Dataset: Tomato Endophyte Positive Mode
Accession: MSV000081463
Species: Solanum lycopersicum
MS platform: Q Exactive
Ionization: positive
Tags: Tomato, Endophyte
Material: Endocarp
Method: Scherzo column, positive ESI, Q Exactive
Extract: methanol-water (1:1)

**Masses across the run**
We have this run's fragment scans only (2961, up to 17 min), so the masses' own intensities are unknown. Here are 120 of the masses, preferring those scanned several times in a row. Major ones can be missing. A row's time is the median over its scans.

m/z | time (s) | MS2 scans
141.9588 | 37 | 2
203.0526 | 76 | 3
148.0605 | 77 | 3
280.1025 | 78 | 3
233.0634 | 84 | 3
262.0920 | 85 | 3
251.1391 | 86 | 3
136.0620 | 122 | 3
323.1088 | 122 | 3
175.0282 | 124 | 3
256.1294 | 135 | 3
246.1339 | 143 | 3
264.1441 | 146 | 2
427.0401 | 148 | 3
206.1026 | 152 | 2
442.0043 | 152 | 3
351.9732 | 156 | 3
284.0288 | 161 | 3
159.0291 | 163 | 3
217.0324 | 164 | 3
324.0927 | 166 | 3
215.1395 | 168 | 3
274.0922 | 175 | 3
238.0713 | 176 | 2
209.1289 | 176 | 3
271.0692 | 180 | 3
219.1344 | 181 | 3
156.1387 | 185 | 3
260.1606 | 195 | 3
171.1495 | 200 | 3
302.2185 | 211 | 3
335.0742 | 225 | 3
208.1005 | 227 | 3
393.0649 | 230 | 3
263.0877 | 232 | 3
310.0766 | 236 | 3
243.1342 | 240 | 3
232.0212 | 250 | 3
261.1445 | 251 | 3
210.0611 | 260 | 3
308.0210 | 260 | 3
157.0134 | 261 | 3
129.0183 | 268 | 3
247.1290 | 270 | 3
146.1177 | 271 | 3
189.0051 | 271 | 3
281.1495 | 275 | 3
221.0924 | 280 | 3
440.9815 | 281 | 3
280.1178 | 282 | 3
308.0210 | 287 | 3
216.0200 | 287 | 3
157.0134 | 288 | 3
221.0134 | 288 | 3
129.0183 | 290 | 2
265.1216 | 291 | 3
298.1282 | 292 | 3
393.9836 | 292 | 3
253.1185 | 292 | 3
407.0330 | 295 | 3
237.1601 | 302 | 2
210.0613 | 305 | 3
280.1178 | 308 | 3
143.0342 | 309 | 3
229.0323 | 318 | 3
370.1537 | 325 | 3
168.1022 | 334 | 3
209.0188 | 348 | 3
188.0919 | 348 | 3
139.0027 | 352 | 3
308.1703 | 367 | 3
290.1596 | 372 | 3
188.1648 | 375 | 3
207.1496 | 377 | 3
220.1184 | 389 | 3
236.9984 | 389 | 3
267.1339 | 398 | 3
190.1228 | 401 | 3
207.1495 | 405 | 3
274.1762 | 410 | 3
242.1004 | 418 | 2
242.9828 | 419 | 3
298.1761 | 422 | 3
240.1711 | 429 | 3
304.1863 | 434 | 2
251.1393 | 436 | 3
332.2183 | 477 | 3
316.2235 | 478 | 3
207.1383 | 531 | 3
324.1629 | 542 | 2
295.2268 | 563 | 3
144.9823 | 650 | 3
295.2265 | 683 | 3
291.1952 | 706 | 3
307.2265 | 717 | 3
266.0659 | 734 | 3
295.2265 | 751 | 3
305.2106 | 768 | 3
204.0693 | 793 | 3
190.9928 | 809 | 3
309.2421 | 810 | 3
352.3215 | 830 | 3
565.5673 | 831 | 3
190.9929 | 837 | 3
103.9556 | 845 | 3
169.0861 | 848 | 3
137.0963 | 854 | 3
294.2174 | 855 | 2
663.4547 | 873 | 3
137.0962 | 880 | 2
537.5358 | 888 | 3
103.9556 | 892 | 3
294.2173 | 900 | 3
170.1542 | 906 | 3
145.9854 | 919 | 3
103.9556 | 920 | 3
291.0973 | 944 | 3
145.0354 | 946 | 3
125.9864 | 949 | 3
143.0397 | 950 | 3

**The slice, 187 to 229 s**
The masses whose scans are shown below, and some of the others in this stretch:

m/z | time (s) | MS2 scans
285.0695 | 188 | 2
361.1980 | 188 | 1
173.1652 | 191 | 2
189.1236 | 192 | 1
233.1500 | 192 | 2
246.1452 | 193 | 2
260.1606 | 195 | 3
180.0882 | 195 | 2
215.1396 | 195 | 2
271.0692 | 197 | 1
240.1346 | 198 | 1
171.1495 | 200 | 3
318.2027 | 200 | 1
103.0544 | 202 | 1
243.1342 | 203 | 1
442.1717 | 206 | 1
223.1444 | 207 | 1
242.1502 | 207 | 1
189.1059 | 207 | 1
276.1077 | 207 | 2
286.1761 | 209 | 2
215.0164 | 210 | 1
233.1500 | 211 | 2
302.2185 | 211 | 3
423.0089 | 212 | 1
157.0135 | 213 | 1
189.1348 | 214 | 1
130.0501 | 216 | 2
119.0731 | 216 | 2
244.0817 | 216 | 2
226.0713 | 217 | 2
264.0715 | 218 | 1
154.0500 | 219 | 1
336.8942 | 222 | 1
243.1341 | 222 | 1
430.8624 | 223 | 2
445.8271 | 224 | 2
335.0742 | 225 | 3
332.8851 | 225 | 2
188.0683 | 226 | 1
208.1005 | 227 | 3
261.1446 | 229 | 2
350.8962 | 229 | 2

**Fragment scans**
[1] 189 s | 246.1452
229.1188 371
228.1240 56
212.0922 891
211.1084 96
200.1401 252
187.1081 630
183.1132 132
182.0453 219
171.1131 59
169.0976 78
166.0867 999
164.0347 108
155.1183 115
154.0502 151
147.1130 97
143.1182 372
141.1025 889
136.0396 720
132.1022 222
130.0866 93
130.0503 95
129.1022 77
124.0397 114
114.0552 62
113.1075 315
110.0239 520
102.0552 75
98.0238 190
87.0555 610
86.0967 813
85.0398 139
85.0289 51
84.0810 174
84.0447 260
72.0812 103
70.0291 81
Assigned ions: 187.1081 C8H15N2O3+, 166.0867 C9H12NO2+, 141.1025 C7H13N2O+, 136.0396 C7H6NO2+, 87.0555 C3H7N2O+, 86.0967 C5H12N+. C10H20N3O4+; most likely C10H19N3O4 as [M+H]+. No structure assigned. Class: Carboxylic acids and derivatives.
Candidates for C10H19N3O4 [M+H]+, with the chance of each:
Asparaginyl-Isoleucine, CCC(C)C(NC(=O)C(N)CC(N)=O)C(=O)O: 0.18
Asn-Leu, CC(C)CC(NC(=O)C(N)CC(N)=O)C(=O)O: 0.04
something else: 0.78

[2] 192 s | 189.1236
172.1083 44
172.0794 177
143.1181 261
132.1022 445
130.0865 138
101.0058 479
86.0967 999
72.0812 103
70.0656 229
Peaks explained: 132.1022 C6H14NO2+, 86.0967 C5H12N+. C8H17N2O3+; most likely C8H16N2O3 as [M+H]+. No structure assigned. Class: Carboxylic acids and derivatives.
Candidates for C8H16N2O3 [M+H]+, with the chance of each:
Gly-Leu, CC(C)CC(NC(=O)CN)C(=O)O: 0.13
Gly-Ile, CCC(C)C(NC(=O)CN)C(=O)O: 0.06
something else: 0.81

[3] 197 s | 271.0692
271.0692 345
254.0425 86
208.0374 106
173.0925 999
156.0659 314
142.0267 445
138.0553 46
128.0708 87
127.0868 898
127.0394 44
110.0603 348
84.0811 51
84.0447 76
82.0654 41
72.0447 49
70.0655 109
Composition C7H16N2O7P+; not identified further. Class: Carboxylic acids and derivatives.

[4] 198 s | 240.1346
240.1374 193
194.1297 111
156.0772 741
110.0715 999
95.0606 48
Assigned product ions: 194.1297 C10H16N3O+, 156.0772 C6H10N3O2+, 110.0715 C5H8N3+, 95.0606 C5H7N2+. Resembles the [M+H]+ spectrum of C4:0 N-Acyl Histidine (CCCC(=O)NC(Cc1c[nH]cn1)C(=O)O, m/z 226.1186); the precursor differs by +CH2. 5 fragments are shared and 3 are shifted. So [M+H]+ of C11H17N3O3. Likely change: one more CH2 (methylated form or homolog).

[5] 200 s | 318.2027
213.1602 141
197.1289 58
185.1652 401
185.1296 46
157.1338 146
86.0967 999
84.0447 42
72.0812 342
C14H28N3O5+; most likely C14H27N3O5 as [M+H]+. No structure assigned. Class: Polypeptides.
Candidates for C14H27N3O5 [M+H]+, with the chance of each:
Val-Ile-Ser, CCC(C)C(NC(=O)C(N)C(C)C)C(=O)NC(CO)C(=O)O: 0.13
Val-Leu-Ser, CC(C)CC(NC(=O)C(N)C(C)C)C(=O)NC(CO)C(=O)O: 0.06
Ile-Val-Ser, CCC(C)C(N)C(=O)NC(C(=O)NC(CO)C(=O)O)C(C)C: 0.06
Leu-Val-Ser, CC(C)CC(N)C(=O)NC(C(=O)NC(CO)C(=O)O)C(C)C: 0.03
something else: 0.72

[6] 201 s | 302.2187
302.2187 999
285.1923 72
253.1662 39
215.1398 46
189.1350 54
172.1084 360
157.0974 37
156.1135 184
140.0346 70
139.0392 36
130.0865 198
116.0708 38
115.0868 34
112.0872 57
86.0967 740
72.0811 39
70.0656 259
Assigned ions: 172.1084 C7H14N3O2+, 130.0865 C6H12NO2+, 86.0967 C5H12N+, 70.0656 C4H8N+. C13H28N5O3+; most likely C13H27N5O3 as [M+H]+. No structure assigned. Class: Carboxylic acids and derivatives.

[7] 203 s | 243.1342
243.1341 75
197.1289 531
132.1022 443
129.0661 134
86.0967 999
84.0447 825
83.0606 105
Composition C11H19N2O4+; not identified further. Class: Carboxylic acids and derivatives.

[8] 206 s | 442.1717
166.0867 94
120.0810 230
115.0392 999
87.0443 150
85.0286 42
Composition C20H28NO10+; not identified further. Class: Carboxylic acids and derivatives.

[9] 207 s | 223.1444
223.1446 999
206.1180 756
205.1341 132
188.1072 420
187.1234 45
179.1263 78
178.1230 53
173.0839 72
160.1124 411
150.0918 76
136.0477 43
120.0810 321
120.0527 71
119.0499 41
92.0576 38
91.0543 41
Peaks explained: 206.1180 C12H16NO2+, 188.1072 C12H14NO+, 160.1124 C11H14N+. Composition C12H19N2O2+; not identified further.

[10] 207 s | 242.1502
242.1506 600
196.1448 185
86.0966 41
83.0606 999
Composition C11H20N3O3+; not identified further. Class: Carboxylic acids and derivatives.

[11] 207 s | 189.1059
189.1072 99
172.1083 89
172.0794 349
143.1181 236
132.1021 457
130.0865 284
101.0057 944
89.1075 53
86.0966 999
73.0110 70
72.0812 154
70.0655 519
Assigned product ions: 101.0057 C4H5OS+, 86.0966 C5H12N+, 70.0655 C4H8N+. C8H17N2OS+; most likely C8H16N2OS as [M+H]+. No structure assigned. Class: Carboxylic acids and derivatives.
Candidates for C8H16N2OS [M+H]+, with the chance of each:
N-(4-aminobutyl)-3-methylsulfanylprop-2-enamide, CSC=CC(=O)NCCCCN: 0.46
something else: 0.54

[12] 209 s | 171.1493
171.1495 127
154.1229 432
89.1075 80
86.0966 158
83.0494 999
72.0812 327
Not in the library, but it fragments like N1-Acetylspermidine (CC(=O)NCCCNCCCCN) offset by -17.0265 = -H3N. 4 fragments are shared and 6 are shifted. Ion formula C9H19N2O+. The scaffold is a hypothesis.

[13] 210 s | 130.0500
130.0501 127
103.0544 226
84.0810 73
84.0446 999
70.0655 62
Mass differences fit CH2O2 to 84.0446. C5H8NO3+; most likely C5H7NO3 as [M+H]+. No structure assigned. Class: Carboxylic acids and derivatives.
Candidates, with the chance of each:
Pyroglutamic acid, O=C1CCC(C(=O)O)N1 as [M+H]+: 0.34
glutamic acid, NC(CCC(=O)O)C(=O)O as [M+H-H2O]+: 0.09
something else: 0.57

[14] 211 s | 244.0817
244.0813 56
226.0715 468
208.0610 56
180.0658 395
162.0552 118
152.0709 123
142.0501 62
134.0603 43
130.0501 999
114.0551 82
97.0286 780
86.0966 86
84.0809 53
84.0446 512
Assigned product ions: 226.0715 C10H12NO5+, 130.0501 C5H8NO3+, 97.0286 C5H5O2+, 84.0446 C4H6NO+. C10H14NO6+; most likely C10H13NO6 as [M+H]+. No structure assigned. Class: Carboxylic acids and derivatives.

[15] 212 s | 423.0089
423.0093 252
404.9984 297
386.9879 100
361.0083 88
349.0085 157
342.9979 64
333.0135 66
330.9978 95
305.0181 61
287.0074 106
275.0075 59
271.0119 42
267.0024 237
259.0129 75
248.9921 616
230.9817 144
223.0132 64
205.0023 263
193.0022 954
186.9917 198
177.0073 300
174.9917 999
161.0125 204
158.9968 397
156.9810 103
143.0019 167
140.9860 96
Fragments: 248.9921 C4H11O8P2+, 193.0022 C2H11O6P2+, 174.9917 C2H9O5P2+. The ion is best explained as C10H17O14P2+.

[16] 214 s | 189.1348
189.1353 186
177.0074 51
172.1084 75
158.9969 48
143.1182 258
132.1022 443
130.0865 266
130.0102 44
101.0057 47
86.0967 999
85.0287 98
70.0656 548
Fragment formulas: 86.0967 C5H12N+, 70.0656 C4H8N+. C7H17N4O2+; most likely C7H16N4O2 as [M+H]+. No structure assigned. Class: Carboxylic acids and derivatives.

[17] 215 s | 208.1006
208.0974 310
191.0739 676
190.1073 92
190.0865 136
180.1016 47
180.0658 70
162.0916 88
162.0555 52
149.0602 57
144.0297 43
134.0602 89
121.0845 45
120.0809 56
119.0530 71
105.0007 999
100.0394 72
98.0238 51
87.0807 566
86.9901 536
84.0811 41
Peaks explained: 191.0739 C8H15O3S+, 119.0530 C5H11OS+, 105.0007 C3H5O2S+, 100.0394 C4H6NO2+, 87.0807 C5H11O+, 86.9901 C3H3OS+. Composition C8H18NO3S+; not identified further. Class: Carboxylic acids and derivatives.

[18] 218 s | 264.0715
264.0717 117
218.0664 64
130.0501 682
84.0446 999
C9H14NO8+; most likely C9H13NO8 as [M+H]+. No structure assigned. Class: Carboxylic acids and derivatives.

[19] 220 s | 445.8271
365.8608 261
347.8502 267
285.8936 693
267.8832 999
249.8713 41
Reads as inorganic or metal-containing ion.

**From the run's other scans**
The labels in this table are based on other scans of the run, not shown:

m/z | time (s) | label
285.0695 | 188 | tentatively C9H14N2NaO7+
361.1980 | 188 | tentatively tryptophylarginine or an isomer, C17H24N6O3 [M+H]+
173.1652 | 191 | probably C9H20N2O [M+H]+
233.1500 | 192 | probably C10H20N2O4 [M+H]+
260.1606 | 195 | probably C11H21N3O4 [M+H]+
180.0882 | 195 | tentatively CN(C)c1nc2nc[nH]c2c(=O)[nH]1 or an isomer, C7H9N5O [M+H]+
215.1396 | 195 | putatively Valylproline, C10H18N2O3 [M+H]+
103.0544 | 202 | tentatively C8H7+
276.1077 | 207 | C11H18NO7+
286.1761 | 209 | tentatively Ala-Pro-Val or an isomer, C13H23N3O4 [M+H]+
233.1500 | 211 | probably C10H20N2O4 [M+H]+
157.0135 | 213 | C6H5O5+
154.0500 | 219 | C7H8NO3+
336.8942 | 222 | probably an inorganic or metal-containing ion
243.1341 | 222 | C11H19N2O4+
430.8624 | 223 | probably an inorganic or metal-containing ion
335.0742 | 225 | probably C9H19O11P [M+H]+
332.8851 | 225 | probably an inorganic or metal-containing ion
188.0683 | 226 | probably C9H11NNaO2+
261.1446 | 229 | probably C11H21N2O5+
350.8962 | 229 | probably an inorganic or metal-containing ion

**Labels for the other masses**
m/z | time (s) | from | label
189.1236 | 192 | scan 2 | probably C8H16N2O3 [M+H]+
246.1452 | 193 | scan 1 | probably C10H19N3O4 [M+H]+
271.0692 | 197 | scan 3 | C7H16N2O7P+
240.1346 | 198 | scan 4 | probably C11H17N3O3 [M+H]+
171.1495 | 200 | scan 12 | C9H19N2O+
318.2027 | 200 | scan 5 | probably C14H27N3O5 [M+H]+
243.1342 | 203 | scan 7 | C11H19N2O4+
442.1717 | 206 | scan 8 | C20H28NO10+
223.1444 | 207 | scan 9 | C12H19N2O2+
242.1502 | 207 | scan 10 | C11H20N3O3+
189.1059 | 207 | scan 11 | probably C8H16N2OS [M+H]+
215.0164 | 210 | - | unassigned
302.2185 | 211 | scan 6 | probably C13H27N5O3 [M+H]+
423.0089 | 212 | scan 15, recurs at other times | C10H17O14P2+ (perhaps background, or a peak's tail)
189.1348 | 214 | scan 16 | probably C7H16N4O2 [M+H]+
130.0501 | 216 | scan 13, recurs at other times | probably C5H7NO3 [M+H]+ (perhaps background, or a peak's tail)
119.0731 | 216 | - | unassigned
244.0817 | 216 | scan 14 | probably C10H13NO6 [M+H]+
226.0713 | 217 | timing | probably [M+H-H2O]+ of the molecule that gives 244.0817 (C10H13NO6)
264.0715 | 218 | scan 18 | probably C9H13NO8 [M+H]+
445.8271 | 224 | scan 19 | probably an inorganic or metal-containing ion
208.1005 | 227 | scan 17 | C8H18NO3S+

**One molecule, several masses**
- At 216 s, 2 masses probably come from one molecule, C10H13NO6: 244.0817 [M+H]+ and 226.0713 [M+H-H2O]+.